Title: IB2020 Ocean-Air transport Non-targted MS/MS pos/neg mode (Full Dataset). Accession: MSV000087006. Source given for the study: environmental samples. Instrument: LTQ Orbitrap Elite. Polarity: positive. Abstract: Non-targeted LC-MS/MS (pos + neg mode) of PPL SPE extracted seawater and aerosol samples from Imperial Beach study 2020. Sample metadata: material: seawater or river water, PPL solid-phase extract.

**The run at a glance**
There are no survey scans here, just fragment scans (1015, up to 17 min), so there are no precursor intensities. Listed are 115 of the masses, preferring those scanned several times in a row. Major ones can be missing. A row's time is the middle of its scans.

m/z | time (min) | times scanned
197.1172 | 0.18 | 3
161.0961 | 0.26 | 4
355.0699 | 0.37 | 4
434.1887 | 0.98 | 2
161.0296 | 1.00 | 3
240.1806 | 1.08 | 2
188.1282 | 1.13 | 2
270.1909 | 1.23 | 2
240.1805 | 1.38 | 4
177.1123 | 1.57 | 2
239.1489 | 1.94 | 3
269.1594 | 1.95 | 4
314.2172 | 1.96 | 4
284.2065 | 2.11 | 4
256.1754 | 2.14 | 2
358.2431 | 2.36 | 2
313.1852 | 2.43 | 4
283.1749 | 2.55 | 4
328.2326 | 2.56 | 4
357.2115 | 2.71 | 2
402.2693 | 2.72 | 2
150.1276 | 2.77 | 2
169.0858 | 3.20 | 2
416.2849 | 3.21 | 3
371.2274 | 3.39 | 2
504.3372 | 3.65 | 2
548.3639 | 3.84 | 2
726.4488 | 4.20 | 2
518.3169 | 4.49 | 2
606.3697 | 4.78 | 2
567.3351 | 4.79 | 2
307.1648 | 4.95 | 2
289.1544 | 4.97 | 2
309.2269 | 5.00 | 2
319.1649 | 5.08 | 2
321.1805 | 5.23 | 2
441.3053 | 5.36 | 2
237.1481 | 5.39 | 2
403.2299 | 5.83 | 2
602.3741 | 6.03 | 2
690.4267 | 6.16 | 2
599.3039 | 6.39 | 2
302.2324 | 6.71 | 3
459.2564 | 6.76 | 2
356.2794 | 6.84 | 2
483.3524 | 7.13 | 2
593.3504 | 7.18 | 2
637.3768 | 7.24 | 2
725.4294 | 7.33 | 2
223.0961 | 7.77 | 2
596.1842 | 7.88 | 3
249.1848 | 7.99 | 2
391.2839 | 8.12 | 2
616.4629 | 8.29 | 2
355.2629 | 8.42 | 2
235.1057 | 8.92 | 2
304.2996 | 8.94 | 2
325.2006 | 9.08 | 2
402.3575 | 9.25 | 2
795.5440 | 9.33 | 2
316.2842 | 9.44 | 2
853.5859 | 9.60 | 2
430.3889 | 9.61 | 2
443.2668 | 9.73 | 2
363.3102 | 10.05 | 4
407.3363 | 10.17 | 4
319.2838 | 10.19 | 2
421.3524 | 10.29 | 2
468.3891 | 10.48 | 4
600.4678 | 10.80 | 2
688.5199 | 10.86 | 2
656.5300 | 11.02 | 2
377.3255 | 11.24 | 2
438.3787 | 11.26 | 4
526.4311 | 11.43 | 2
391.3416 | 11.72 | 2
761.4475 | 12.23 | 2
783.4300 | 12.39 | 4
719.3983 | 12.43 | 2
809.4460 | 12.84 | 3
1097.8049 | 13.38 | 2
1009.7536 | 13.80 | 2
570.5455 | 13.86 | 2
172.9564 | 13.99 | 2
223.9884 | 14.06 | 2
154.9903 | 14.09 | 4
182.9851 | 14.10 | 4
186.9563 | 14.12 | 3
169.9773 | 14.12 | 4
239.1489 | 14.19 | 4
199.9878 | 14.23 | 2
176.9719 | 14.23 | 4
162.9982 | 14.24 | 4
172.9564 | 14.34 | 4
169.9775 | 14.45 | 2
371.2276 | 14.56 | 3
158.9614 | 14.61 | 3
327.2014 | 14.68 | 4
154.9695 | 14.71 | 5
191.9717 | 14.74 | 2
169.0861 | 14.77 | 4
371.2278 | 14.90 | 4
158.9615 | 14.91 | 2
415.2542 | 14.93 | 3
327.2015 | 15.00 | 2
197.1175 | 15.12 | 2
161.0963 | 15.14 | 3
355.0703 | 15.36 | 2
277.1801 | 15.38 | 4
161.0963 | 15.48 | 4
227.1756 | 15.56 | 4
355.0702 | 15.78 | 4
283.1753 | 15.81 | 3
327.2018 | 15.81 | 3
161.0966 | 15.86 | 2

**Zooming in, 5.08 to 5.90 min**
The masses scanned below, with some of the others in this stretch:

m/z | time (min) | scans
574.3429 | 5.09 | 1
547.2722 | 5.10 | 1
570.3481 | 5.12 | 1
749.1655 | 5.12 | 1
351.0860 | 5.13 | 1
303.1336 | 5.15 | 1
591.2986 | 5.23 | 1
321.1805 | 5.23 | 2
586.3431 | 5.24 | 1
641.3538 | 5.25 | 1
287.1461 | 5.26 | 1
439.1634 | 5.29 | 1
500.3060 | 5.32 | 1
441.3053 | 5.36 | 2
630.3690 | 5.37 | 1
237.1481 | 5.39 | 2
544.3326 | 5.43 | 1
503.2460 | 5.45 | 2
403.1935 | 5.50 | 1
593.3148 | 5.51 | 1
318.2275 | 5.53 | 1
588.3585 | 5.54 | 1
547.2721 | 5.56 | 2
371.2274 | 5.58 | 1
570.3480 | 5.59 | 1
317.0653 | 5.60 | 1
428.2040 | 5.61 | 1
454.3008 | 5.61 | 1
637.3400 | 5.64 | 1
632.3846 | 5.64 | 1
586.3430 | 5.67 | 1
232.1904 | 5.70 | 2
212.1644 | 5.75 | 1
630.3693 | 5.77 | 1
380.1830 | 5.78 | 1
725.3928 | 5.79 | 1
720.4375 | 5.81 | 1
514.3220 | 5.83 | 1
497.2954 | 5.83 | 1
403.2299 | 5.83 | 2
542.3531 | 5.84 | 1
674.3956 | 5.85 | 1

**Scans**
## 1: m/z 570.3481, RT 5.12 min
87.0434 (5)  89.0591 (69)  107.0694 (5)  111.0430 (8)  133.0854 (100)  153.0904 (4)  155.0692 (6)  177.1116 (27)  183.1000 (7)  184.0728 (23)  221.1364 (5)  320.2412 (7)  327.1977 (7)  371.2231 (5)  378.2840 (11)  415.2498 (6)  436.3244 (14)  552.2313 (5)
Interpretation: Tentative composition C26H52NO12+.
Annotated peaks: 87.0434 C4H7O2+; 89.0591 C4H9O2+; 107.0694 C4H11O3+; 111.0430 C6H7O2+; 153.0904 C9H13O2+; 155.0692 C8H11O3+; 177.1116 C8H17O4+; 183.1000 C10H15O3+; 320.2412 C16H34NO5+; 378.2840 C19H40NO6+; 436.3244 C22H46NO7+

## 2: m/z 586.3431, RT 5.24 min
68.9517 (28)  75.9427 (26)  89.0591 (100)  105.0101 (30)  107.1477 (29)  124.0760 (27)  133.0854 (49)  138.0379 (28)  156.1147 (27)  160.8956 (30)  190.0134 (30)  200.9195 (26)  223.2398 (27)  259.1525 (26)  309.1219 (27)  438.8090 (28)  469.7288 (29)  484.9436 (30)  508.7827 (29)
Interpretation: Tentative composition C26H52NO13+.

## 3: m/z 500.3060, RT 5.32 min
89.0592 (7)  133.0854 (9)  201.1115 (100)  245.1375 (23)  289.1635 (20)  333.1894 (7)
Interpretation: C22H46NO11+; most likely C22H42O11 as [M+NH4]+. No structure assigned.
Annotated peaks: 89.0592 C4H9O2+; 201.1115 C10H17O4+; 245.1375 C12H21O5+

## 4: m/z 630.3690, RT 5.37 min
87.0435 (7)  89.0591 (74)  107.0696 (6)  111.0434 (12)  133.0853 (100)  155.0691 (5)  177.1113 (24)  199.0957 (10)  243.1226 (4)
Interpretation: Tentative composition C28H56NO14+.
Annotated peaks: 87.0435 C4H7O2+; 89.0591 C4H9O2+; 107.0696 C4H11O3+; 111.0434 C6H7O2+; 155.0691 C8H11O3+; 177.1113 C8H17O4+; 199.0957 C10H15O4+; 243.1226 C12H19O5+

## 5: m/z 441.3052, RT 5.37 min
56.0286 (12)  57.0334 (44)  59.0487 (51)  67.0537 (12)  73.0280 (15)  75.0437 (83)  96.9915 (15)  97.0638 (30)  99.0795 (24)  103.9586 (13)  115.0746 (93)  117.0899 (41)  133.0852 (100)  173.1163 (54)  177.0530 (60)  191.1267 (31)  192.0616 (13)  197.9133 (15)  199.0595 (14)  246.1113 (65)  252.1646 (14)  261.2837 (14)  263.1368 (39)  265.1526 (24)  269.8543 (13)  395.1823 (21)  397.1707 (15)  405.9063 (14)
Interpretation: C21H45O9+; most likely C21H44O9 as [M+H]+. No structure assigned.
Annotated peaks: 57.0334 C3H5O+; 59.0487 C3H7O+; 67.0537 C5H7+; 73.0280 C3H5O2+; 75.0437 C3H7O2+; 96.9915 C4HO3+; 97.0638 C6H9O+; 99.0795 C6H11O+; 115.0746 C6H11O2+; 117.0899 C6H13O2+; 173.1163 C9H17O3+; 177.0530 C10H9O3+; 191.1267 C9H19O4+; 199.0595 C9H11O5+
Candidates for C21H44O9 [M+H]+, with the chance of each: CC(O)COC(CO)COC(C)COC(C)COC(C)COC(C)COC(C)CO (in silico), p=9%; CC(O)COC(C)COC(CO)COC(C)COC(C)COC(C)COC(C)CO (in silico), p=8%; CC(O)COC(C)COC(C)COC(C)COC(C)COC(C)COCC(O)CO, p=7%; CC(O)COC(C)COCC(COCC(C)OCC(C)O)OCC(C)OCC(C)O, p=5%; CC(CO)OCC(C)OCC(C)OCC(C)OCC(C)OCC(C)OCC(O)CO, p=5%; not listed, p=66%

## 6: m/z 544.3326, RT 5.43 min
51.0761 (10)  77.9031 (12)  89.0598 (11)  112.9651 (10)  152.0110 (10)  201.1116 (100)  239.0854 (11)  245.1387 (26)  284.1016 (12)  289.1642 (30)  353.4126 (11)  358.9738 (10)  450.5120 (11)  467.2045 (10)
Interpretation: [M+NH4]+ of C24H46O12; best candidate, uncertain: O=C(CCCCCCC(=O)OCCOCCOCCOCCO)OCCOCCOCCOCCO. A better scan would help confirm this.
Annotated peaks: 89.0598 C4H9O2+; 201.1116 C10H17O4+; 239.0854 C19H11+; 289.1642 C14H25O6+
Candidates for C24H46O12 [M+NH4]+, with the chance of each: O=C(CCCCCCC(=O)OCCOCCOCCOCCO)OCCOCCOCCOCCO, p=56%; not listed, p=44%

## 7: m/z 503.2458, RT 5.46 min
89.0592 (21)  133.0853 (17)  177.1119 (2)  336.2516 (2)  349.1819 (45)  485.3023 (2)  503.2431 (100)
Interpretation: By mass alone: 89.0592 C4H9O2+. No formula scored well. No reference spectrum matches.

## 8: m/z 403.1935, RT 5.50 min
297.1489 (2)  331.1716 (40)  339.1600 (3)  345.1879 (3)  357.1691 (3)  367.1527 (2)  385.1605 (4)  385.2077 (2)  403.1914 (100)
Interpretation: C17H32NaO9+; most likely C17H32O9 as [M+Na]+. No structure assigned. A better scan would help confirm this.
Annotated peaks: 331.1716 C14H28NaO7+; 345.1879 C15H30NaO7+; 403.1914 precursor
Candidates for C17H32O9 [M+Na]+, with the chance of each: C=CCOCCOCCOCCOCCOCCOCCOCC(=O)O, p=17%; C=COCCOCCOCCOCCOCCOCCOCCC(=O)O, p=11%; C=CC(=O)OCCOCCOCCOCCOCCOCCOCCO, p=3%; not listed, p=69%

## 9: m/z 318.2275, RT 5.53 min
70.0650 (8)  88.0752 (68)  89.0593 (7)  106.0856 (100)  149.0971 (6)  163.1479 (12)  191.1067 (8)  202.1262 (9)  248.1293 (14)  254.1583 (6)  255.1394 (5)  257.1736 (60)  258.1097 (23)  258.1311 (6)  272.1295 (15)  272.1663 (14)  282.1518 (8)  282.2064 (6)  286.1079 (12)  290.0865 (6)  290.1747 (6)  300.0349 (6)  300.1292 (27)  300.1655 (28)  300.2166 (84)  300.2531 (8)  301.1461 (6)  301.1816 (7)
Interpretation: Tentative composition C16H32NO5+. This ion alone may not settle the call.
Annotated peaks: 70.0650 C4H8N+; 88.0752 C4H10NO+; 89.0593 C4H9O2+; 106.0856 C4H12NO2+; 163.1479 C12H19+; 257.1736 C14H25O4+; 300.2166 C16H30NO4+

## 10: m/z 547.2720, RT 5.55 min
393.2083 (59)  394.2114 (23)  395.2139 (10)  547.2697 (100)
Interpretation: Tentative composition C24H44NaO12+. A better scan would help confirm this.
Annotated peaks: 393.2083 C16H34NaO9+; 547.2697 precursor

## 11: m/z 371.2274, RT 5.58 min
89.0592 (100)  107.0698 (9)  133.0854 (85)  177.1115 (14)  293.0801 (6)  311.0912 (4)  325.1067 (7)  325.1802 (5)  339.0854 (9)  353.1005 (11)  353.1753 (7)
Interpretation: Candidate ion formulas, none certain: C16H35O9+ 0.56. Top candidate: [M+H]+ of C16H34O9. If C16H35O9+: fragment formulas: 177.1115 C8H17O4+, 107.0698 C4H11O3+, 89.0592 C4H9O2+. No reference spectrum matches.

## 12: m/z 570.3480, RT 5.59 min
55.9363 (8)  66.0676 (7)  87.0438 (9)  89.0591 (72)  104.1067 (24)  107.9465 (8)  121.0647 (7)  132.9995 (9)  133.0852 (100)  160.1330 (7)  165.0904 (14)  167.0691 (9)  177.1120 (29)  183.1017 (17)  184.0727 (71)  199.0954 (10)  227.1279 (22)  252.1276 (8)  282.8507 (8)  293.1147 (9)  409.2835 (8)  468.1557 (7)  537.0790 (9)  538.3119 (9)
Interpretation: By mass alone: 165.0904 C10H13O2+, 160.1330 C8H18NO2+, 121.0647 C8H9O+, 104.1067 C5H14NO+, 89.0591 C4H9O2+, 87.0438 C4H7O2+. No formula scored well. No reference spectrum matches.

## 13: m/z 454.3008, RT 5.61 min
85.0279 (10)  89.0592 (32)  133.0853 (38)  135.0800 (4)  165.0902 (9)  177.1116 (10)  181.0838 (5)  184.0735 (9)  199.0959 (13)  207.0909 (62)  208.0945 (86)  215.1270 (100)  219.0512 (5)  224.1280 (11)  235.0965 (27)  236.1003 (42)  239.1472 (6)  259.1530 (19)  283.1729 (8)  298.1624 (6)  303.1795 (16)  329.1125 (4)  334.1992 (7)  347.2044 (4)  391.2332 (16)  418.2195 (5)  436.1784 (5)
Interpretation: Tentative composition C21H44NO9+. A better scan would help confirm this.

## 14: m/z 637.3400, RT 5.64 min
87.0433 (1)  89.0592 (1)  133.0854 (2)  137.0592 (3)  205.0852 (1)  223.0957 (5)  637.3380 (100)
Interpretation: C28H54NaO14+; most likely C28H54O14 as [M+Na]+. No structure assigned. This ion alone may not settle the call.
Annotated peaks: 87.0433 C4H7O2+; 89.0592 C4H9O2+; 137.0592 C8H9O2+; 205.0852 C12H13O3+; 223.0957 C12H15O4+; 637.3380 precursor

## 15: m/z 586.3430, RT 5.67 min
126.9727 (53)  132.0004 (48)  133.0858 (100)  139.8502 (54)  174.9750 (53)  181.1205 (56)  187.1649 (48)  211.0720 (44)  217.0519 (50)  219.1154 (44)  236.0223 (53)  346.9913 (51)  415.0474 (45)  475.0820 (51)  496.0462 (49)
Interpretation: Tentative composition C26H52NO13+. A better scan would help confirm this.

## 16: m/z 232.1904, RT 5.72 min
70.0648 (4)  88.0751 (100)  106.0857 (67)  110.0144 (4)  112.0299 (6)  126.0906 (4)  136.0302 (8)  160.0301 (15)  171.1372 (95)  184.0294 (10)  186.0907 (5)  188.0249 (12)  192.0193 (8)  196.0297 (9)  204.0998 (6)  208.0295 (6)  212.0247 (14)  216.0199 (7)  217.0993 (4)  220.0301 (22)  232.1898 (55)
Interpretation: C12H26NO3+; most likely C12H25NO3 as [M+H]+. No structure assigned. A better scan would help confirm this.
Annotated peaks: 70.0648 C4H8N+; 88.0751 C4H10NO+; 106.0857 C4H12NO2+; 126.0906 C7H12NO+; 171.1372 C10H19O2+; 232.1898 precursor
Candidates for C12H25NO3 [M+H]+, with the chance of each: N,N-bis(2-hydroxyethyl)octanamide, CCCCCCCC(=O)N(CCO)CCO, p=35%; not listed, p=65%

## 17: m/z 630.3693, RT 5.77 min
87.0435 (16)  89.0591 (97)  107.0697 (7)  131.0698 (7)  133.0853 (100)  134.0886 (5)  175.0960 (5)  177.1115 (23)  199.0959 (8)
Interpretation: Tentative composition C28H56NO14+.
Annotated peaks: 87.0435 C4H7O2+; 89.0591 C4H9O2+; 107.0697 C4H11O3+; 131.0698 C6H11O3+; 175.0960 C8H15O4+; 177.1115 C8H17O4+; 199.0959 C10H15O4+

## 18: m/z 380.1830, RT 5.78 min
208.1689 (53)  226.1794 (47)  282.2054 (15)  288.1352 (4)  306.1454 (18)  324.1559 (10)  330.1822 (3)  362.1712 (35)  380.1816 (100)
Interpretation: Mass differences fit H2O to 362.1712, H3PO4 to 282.2054. Candidate ion formulas, none certain: C16H31NO7P+ 0.52; C21H27NNaO4+ 0.40. Top candidate: [M+H]+ of C16H30NO7P. If C16H31NO7P+: assigned product ions: 362.1712 C16H29NO6P+, 324.1559 C13H27NO6P+, 306.1454 C13H25NO5P+, 288.1352 C13H23NO4P+, 282.2054 C16H28NO3+, 226.1794 C13H24NO2+, 208.1689 C13H22NO+. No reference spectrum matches.

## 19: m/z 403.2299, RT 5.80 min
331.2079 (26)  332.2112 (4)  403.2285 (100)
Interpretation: C18H36NaO8+; most likely C18H36O8 as [M+Na]+. No structure assigned.
Annotated peaks: 331.2079 C15H32NaO6+; 403.2285 precursor

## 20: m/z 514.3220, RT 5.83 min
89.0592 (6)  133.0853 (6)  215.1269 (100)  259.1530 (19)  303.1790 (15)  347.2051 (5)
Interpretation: C23H48NO11+; most likely C23H44O11 as [M+NH4]+. No structure assigned.
Annotated peaks: 89.0592 C4H9O2+; 215.1269 C11H19O4+; 259.1530 C13H23O5+
Candidates for C23H44O11 [M+NH4]+, with the chance of each: O=C(O)CCCCCCCC(=O)OCCOCCOCCOCCOCCOCCOCCO (in silico), p=15%; O=C(CCCCCCCC(=O)OCCOCCOCCOCCO)OCCOCCOCCO (in silico), p=7%; not listed, p=78%

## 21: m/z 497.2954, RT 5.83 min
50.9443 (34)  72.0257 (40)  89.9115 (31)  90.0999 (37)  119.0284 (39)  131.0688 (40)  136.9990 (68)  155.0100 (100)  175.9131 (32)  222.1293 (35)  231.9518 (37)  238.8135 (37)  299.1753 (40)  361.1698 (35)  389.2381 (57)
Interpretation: Tentative composition C23H45O11+. A better scan would help confirm this.

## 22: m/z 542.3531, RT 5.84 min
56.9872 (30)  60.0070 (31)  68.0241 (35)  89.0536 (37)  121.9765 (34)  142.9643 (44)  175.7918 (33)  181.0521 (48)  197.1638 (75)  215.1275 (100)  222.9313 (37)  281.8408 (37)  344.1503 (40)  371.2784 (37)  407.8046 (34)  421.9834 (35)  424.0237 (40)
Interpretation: The ion is C25H52NO11+. A better scan would help confirm this.

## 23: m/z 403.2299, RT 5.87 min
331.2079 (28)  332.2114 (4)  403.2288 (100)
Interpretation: C18H36NaO8+; most likely C18H36O8 as [M+Na]+. No structure assigned.
Annotated peaks: 331.2079 C15H32NaO6+; 403.2288 precursor

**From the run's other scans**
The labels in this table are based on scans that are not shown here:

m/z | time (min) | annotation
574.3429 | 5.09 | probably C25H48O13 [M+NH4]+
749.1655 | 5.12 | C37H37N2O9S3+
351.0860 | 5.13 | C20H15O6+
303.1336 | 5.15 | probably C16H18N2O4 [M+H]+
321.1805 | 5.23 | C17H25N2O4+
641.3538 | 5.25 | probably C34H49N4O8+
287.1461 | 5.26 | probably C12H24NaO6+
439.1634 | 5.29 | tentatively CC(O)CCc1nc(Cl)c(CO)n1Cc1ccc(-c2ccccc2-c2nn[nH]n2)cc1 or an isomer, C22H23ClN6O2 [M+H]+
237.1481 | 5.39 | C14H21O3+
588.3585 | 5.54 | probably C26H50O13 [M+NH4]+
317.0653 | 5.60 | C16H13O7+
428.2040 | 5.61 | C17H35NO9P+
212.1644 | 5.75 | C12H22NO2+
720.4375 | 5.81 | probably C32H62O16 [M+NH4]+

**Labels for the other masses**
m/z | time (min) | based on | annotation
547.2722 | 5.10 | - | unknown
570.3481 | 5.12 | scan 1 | tentatively C26H52NO12+
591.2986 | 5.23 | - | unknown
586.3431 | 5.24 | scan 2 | tentatively C26H52NO13+
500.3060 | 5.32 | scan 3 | probably C22H42O11 [M+NH4]+
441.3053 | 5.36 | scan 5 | probably C21H44O9 [M+H]+
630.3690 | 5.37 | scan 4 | tentatively C28H56NO14+
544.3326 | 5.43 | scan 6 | tentatively O=C(CCCCCCC(=O)OCCOCCOCCOCCO)OCCOCCOCCOCCO, C24H46O12 [M+NH4]+, usually a lab contaminant
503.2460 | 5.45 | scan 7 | unknown
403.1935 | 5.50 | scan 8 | probably C17H32O9 [M+Na]+
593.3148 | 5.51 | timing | probably [M+Na]+ of the molecule that gives 588.3585 (C26H50O13)
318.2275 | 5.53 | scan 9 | tentatively C16H32NO5+
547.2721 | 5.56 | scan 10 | tentatively C24H44NaO12+
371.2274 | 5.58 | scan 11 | unknown
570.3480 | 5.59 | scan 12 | unknown
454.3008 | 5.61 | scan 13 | tentatively C21H44NO9+
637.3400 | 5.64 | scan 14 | probably C28H54O14 [M+Na]+
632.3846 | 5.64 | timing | probably [M+NH4]+ of the molecule that gives 637.3400 (C28H54O14)
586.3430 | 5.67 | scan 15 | tentatively C26H52NO13+
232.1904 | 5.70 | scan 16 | probably C12H25NO3 [M+H]+
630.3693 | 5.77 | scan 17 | tentatively C28H56NO14+
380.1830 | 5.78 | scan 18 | unknown
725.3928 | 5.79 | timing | probably [M+Na]+ of the molecule that gives 720.4375 (C32H62O16)
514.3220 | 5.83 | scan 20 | probably C23H44O11 [M+NH4]+, in a PEG-type series, so probably a contaminant
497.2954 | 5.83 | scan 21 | tentatively C23H45O11+
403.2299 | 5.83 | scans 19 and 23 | probably C18H36O8 [M+Na]+
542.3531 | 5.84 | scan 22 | probably C25H52NO11+
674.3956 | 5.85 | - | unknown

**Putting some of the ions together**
- At 5.54 min, 2 masses probably come from one molecule, C26H50O13: 588.3585 [M+NH4]+ and 593.3148 [M+Na]+.
- At 5.64 min, 2 masses probably come from one molecule, C28H54O14: 637.3400 [M+Na]+ and 632.3846 [M+NH4]+.
- At 5.81 min, 2 masses probably come from one molecule, C32H62O16: 720.4375 [M+NH4]+ and 725.3928 [M+Na]+.